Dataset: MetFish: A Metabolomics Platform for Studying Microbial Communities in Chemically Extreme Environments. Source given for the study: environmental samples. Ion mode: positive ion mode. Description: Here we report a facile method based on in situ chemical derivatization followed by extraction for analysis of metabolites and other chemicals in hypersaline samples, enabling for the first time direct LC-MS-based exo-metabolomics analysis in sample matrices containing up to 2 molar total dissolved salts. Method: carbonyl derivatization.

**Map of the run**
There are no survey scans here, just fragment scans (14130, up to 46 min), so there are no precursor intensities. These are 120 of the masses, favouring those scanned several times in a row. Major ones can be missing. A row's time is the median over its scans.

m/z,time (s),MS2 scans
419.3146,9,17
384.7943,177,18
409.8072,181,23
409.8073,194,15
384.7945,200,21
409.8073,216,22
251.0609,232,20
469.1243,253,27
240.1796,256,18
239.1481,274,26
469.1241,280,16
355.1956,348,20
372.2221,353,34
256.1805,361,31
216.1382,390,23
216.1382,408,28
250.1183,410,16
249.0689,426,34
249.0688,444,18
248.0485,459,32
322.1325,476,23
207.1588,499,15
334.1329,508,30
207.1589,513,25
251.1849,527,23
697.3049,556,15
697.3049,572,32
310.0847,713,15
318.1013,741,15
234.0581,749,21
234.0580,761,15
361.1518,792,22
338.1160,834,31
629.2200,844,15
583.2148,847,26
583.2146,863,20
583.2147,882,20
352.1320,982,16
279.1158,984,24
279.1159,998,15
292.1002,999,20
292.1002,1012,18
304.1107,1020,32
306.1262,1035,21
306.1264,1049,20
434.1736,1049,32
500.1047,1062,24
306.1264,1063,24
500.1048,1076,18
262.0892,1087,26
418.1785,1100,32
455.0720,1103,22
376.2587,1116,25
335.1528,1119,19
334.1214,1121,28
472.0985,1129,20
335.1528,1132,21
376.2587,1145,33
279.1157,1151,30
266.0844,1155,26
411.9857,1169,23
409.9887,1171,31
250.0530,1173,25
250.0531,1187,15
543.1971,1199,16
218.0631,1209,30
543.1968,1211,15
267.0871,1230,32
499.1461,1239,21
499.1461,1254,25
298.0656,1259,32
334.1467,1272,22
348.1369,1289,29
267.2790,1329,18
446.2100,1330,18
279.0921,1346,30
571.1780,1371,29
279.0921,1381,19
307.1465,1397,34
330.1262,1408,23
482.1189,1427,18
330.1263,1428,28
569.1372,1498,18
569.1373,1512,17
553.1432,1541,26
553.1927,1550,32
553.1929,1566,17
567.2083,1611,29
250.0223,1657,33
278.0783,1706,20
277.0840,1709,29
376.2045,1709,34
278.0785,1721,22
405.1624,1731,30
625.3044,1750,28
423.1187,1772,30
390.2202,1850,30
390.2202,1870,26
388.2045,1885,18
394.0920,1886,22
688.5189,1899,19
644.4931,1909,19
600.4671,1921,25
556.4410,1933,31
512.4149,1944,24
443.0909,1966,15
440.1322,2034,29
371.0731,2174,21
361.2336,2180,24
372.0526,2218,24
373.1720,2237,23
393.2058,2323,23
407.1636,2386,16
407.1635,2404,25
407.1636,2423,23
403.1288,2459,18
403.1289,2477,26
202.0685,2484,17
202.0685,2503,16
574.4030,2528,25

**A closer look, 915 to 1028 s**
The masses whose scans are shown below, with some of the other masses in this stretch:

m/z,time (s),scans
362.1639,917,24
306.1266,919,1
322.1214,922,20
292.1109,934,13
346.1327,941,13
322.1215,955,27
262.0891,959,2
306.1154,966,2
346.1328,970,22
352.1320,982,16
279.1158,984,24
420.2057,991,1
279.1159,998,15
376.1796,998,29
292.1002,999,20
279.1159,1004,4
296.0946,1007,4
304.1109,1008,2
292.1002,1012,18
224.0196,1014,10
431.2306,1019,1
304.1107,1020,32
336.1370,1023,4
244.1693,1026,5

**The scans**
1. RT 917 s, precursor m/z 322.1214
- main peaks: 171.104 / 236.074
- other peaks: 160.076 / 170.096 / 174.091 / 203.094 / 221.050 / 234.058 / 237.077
Tentative composition C15H20N3O3S+. Confidence 0.69.
Assigned peaks: 170.096 = C12H12N+

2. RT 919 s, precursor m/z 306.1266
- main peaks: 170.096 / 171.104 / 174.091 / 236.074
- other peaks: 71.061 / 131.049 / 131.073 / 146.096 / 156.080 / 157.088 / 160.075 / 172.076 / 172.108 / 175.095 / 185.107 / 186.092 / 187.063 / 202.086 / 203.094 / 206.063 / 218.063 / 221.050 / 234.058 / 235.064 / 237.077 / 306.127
C15H20N3O2S+; most likely C15H19N3O2S as [M+H]+. No structure assigned. Confidence 0.98. Class: Naphthalenes.
Assigned peaks: 146.096 = C10H12N+ | 170.096 = C12H12N+ | 185.107 = C12H13N2+ | 186.092 = C12H12NO+ | 202.086 = C12H12NO2+ | 218.063 = C12H12NOS+ loss of C3H8N2O | 234.058 = C12H12NO2S+ loss of C3H8N2 | 306.127 = C15H20N3O2S+ (precursor)

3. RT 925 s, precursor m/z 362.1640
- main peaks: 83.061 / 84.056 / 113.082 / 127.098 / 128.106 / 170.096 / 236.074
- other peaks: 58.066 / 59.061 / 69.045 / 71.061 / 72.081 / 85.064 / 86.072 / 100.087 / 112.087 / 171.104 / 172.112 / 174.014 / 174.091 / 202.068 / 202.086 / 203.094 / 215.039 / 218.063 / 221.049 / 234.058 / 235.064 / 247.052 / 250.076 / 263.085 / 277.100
Tentative composition C17H24N5O2S+. Confidence 0.73.
Assigned peaks: 58.066 = C3H8N+ | 59.061 = C2H7N2+ | 69.045 = C3H5N2+ | 71.061 = C3H7N2+ | 72.081 = C4H10N+ | 83.061 = C4H7N2+ | 84.056 = C3H6N3+ | 86.072 = C3H8N3+ | 100.087 = C4H10N3+ | 112.087 = C5H10N3+ | 113.082 = C4H9N4+ | 127.098 = C5H11N4+ | 170.096 = C12H12N+ | 215.039 = C10H7N4S+ | 234.058 = C12H12NO2S+ | 235.064 = C10H11N4OS+ | 247.052 = C12H11N2O2S+ | 250.076 = C10H12N5OS+ | 277.100 = C14H17N2O2S+ loss of C3H7N3

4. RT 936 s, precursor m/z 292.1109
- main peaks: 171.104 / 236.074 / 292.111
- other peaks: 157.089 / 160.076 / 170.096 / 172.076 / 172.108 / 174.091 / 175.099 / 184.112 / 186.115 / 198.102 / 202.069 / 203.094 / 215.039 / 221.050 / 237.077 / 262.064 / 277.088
[M+H]+ of C14H17N3O2S; best candidate, uncertain: CC=NNS(=O)(=O)c1cccc2c(N(C)C)cccc12. Confidence 0.57.
Candidates for C14H17N3O2S [M+H]+, with the chance of each: CC=NNS(=O)(=O)c1cccc2c(N(C)C)cccc12: 57% | other: 43%
Assigned peaks: 170.096 = C12H12N+ | 172.076 = C11H10NO+ | 198.102 = C12H12N3+ loss of C2H6O2S | 262.064 = C12H12N3O2S+ loss of C2H6 | 292.111 = C14H18N3O2S+ (precursor)

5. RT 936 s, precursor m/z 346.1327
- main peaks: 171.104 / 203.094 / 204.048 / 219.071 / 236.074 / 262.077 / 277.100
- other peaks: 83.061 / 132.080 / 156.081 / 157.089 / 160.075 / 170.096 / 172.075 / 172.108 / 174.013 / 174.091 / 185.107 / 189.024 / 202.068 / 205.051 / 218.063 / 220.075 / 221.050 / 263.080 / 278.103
C16H20N5O2S+; most likely C16H19N5O2S as [M+H]+. No structure assigned. Confidence 0.94.
Assigned peaks: 83.061 = C4H7N2+ | 156.081 = C11H10N+ | 160.075 = C10H10NO+ | 170.096 = C12H12N+ | 185.107 = C12H13N2+ | 189.024 = C8H5N4S+ | 203.094 = C10H11N4O+ | 204.048 = C11H10NOS+ | 219.071 = C10H11N4S+ | 221.050 = C9H9N4OS+ | 262.077 = C11H12N5OS+ loss of C5H8O | 277.100 = C14H17N2O2S+ loss of C2H3N3

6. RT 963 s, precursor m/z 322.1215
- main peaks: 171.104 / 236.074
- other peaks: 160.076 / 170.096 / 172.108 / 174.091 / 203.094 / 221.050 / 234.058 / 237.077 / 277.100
Tentative composition C15H20N3O3S+. Confidence 0.69.
Assigned peaks: 170.096 = C12H12N+ | 234.058 = C12H12NO2S+ loss of C3H8N2O

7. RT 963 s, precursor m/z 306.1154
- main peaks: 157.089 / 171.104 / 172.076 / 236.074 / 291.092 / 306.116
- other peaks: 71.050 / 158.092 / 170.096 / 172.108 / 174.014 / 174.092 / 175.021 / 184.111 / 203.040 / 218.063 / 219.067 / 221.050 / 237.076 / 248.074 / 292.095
C16H20NO3S+; most likely C16H19NO3S as [M+H]+. No structure assigned. Confidence 0.99.
Candidates for C16H19NO3S [M+H]+, with the chance of each: CC(=O)CCS(=O)(=O)c1cccc2c(N(C)C)cccc12 (in silico): 22% | other: 78%
Assigned peaks: 170.096 = C12H12N+ | 172.076 = C11H10NO+ | 218.063 = C12H12NOS+ loss of C4H8O2 | 306.116 = C16H20NO3S+ (precursor)

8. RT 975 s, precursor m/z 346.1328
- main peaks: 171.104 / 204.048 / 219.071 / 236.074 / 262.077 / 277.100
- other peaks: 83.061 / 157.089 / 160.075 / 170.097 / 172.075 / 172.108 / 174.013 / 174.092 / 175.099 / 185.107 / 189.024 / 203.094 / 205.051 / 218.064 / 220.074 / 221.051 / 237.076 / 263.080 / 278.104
C16H20N5O2S+; most likely C16H19N5O2S as [M+H]+. No structure assigned. Confidence 0.94.
Assigned peaks: 83.061 = C4H7N2+ | 170.097 = C12H12N+ | 185.107 = C12H13N2+ | 189.024 = C8H5N4S+ | 203.094 = C10H11N4O+ | 204.048 = C11H10NOS+ | 218.064 = C12H12NOS+ | 219.071 = C10H11N4S+ | 221.051 = C9H9N4OS+ | 262.077 = C11H12N5OS+ loss of C5H8O | 277.100 = C14H17N2O2S+ loss of C2H3N3

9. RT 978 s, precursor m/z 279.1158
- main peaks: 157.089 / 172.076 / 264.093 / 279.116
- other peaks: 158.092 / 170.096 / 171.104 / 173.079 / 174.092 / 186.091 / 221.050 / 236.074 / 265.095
[M+H]+ of C14H18N2O2S; a weak lead is 5-(dimethylamino)-N,N-dimethylnaphthalene-1-sulfonamide, CN(C)c1cccc2c(S(=O)(=O)N(C)C)cccc12 or something close to it. Confidence 0.51. Class: Naphthalenes.
Candidates for C14H18N2O2S [M+H]+, with the chance of each: 5-(dimethylamino)-N,N-dimethylnaphthalene-1-sulfonamide, CN(C)c1cccc2c(S(=O)(=O)N(C)C)cccc12: 18% | 5-(dimethylamino)-N-ethylnaphthalene-1-sulfonamide, CCNS(=O)(=O)c1cccc2c(N(C)C)cccc12: 18% | other: 64%
Assigned peaks: 170.096 = C12H12N+ | 172.076 = C11H10NO+ | 279.116 = C14H19N2O2S+ (precursor)

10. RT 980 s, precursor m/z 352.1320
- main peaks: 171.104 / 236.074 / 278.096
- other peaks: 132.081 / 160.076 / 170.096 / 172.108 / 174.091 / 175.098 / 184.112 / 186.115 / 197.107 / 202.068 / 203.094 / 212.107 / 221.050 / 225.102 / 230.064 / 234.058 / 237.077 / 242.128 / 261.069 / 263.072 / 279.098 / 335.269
C16H22N3O4S+; most likely C16H21N3O4S as [M+H]+. No structure assigned. Confidence 0.98.
Assigned peaks: 160.076 = C10H10NO+ | 170.096 = C12H12N+ | 202.068 = C12H12NS+ | 234.058 = C12H12NO2S+ | 278.096 = C13H16N3O2S+ loss of C3H6O2

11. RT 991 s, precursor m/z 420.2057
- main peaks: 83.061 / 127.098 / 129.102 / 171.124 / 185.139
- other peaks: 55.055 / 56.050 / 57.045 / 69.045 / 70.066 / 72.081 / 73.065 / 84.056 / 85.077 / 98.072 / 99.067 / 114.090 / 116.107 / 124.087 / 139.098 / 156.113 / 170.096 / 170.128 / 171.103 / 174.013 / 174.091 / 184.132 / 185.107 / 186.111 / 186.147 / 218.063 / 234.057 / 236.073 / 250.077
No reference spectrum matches. No confident formula. By mass alone: 85.077 C4H9N2+, 57.045 C2H5N2+.

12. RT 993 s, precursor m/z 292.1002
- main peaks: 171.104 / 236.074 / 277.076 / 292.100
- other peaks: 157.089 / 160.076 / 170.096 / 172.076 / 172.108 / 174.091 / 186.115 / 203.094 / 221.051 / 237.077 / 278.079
C15H18NO3S+; most likely C15H17NO3S as [M+H]+. No structure assigned. Confidence 0.98. Class: Naphthalenes.
Assigned peaks: 170.096 = C12H12N+ | 292.100 = C15H18NO3S+ (precursor)

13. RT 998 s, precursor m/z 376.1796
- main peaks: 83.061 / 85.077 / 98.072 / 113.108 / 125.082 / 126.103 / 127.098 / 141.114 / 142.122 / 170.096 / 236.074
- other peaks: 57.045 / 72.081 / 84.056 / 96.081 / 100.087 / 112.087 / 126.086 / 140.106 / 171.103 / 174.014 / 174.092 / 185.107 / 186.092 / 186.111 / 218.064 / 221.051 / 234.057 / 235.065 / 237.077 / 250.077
Tentative composition C18H26N5O2S+. Confidence 0.69.
Assigned peaks: 57.045 = C2H5N2+ | 72.081 = C4H10N+ | 83.061 = C4H7N2+ | 84.056 = C3H6N3+ | 85.077 = C4H9N2+ | 96.081 = C6H10N+ | 98.072 = C4H8N3+ | 100.087 = C4H10N3+ | 112.087 = C5H10N3+ | 113.108 = C6H13N2+ | 125.082 = C5H9N4+ | 126.103 = C6H12N3+ | 127.098 = C5H11N4+ | 141.114 = C6H13N4+ | 170.096 = C12H12N+ | 185.107 = C12H13N2+ | 218.064 = C12H12NOS+ | 221.051 = C9H9N4OS+ | 235.065 = C10H11N4OS+ | 250.077 = C10H12N5OS+

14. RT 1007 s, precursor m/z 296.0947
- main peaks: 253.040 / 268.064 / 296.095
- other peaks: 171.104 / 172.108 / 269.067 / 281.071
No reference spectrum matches. Candidate ion formulas, none certain: C14H18NO4S+ 0.40. Neutral losses: C2H4 to 268.064.

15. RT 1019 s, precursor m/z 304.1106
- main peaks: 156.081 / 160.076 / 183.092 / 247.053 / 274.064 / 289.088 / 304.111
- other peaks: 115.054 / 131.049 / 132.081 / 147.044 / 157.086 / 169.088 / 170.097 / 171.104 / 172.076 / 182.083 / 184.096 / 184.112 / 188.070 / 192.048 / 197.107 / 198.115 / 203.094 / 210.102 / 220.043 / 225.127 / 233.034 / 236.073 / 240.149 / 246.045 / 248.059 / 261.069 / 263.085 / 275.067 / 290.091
C15H18N3O2S+; most likely C15H17N3O2S as [M+H]+. No structure assigned. Confidence 0.88.
Assigned peaks: 131.049 = C9H7O+ | 132.081 = C9H10N+ | 147.044 = C9H7O2+ | 156.081 = C11H10N+ | 160.076 = C10H10NO+ | 170.097 = C12H12N+ | 172.076 = C11H10NO+ | 183.092 = C12H11N2+ | 184.112 = C13H14N+ | 188.070 = C11H10NO2+ | 192.048 = C10H10NOS+ | 197.107 = C13H13N2+ | 220.043 = C11H10NO2S+ loss of C4H8N2 | 240.149 = C15H18N3+ loss of O2S | 247.053 = C12H11N2O2S+ loss of C3H7N | 261.069 = C13H13N2O2S+ loss of C2H5N | 274.064 = C13H12N3O2S+ loss of C2H6 | 304.111 = C15H18N3O2S+ (precursor)

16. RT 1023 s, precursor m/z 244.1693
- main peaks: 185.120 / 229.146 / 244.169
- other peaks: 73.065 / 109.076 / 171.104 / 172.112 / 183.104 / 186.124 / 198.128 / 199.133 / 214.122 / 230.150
The ion is C16H22NO+. Confidence 0.94.
Assigned peaks: 73.065 = C4H9O+ | 172.112 = C12H14N+ loss of C4H8O | 198.128 = C14H16N+ loss of C2H6O | 244.169 = C16H22NO+ (precursor)

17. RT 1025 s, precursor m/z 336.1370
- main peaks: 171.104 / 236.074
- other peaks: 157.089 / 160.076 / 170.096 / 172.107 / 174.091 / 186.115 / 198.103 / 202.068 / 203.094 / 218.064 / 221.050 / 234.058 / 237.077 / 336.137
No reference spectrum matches. Candidate ion formulas, none certain: C16H22N3O3S+ 0.33.

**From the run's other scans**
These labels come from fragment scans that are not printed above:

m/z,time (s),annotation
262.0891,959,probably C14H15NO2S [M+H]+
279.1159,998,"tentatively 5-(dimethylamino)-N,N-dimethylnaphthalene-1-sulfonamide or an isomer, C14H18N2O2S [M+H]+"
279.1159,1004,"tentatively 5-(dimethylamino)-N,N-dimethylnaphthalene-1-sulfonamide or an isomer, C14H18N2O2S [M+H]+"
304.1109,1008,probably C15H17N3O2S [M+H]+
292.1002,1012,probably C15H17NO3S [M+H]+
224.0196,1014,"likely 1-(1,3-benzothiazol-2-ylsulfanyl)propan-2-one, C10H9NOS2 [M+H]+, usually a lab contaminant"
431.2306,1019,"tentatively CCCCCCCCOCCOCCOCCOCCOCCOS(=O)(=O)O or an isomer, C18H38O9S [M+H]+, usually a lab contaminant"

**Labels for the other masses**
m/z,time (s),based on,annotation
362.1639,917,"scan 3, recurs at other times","tentatively C17H24N5O2S+ (perhaps background, or a peak's tail)"
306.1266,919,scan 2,probably C15H19N3O2S [M+H]+
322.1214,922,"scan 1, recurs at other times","tentatively C15H20N3O3S+ (perhaps background, or a peak's tail)"
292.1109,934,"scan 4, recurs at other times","tentatively CC=NNS(=O)(=O)c1cccc2c(N(C)C)cccc12, C14H17N3O2S [M+H]+ (perhaps background, or a peak's tail)"
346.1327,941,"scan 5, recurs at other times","probably C16H19N5O2S [M+H]+ (perhaps background, or a peak's tail)"
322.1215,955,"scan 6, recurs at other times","tentatively C15H20N3O3S+ (perhaps background, or a peak's tail)"
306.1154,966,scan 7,probably C16H19NO3S [M+H]+
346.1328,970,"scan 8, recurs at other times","probably C16H19N5O2S [M+H]+ (perhaps background, or a peak's tail)"
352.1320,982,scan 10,probably C16H21N3O4S [M+H]+
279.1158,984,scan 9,"tentatively 5-(dimethylamino)-N,N-dimethylnaphthalene-1-sulfonamide or an isomer, C14H18N2O2S [M+H]+"
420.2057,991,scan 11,unknown
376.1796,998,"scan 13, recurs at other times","tentatively C18H26N5O2S+ (perhaps background, or a peak's tail)"
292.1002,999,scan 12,probably C15H17NO3S [M+H]+
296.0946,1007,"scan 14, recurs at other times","unknown (perhaps background, or a peak's tail)"
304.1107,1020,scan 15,probably C15H17N3O2S [M+H]+
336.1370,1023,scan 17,unknown
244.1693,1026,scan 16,C16H22NO+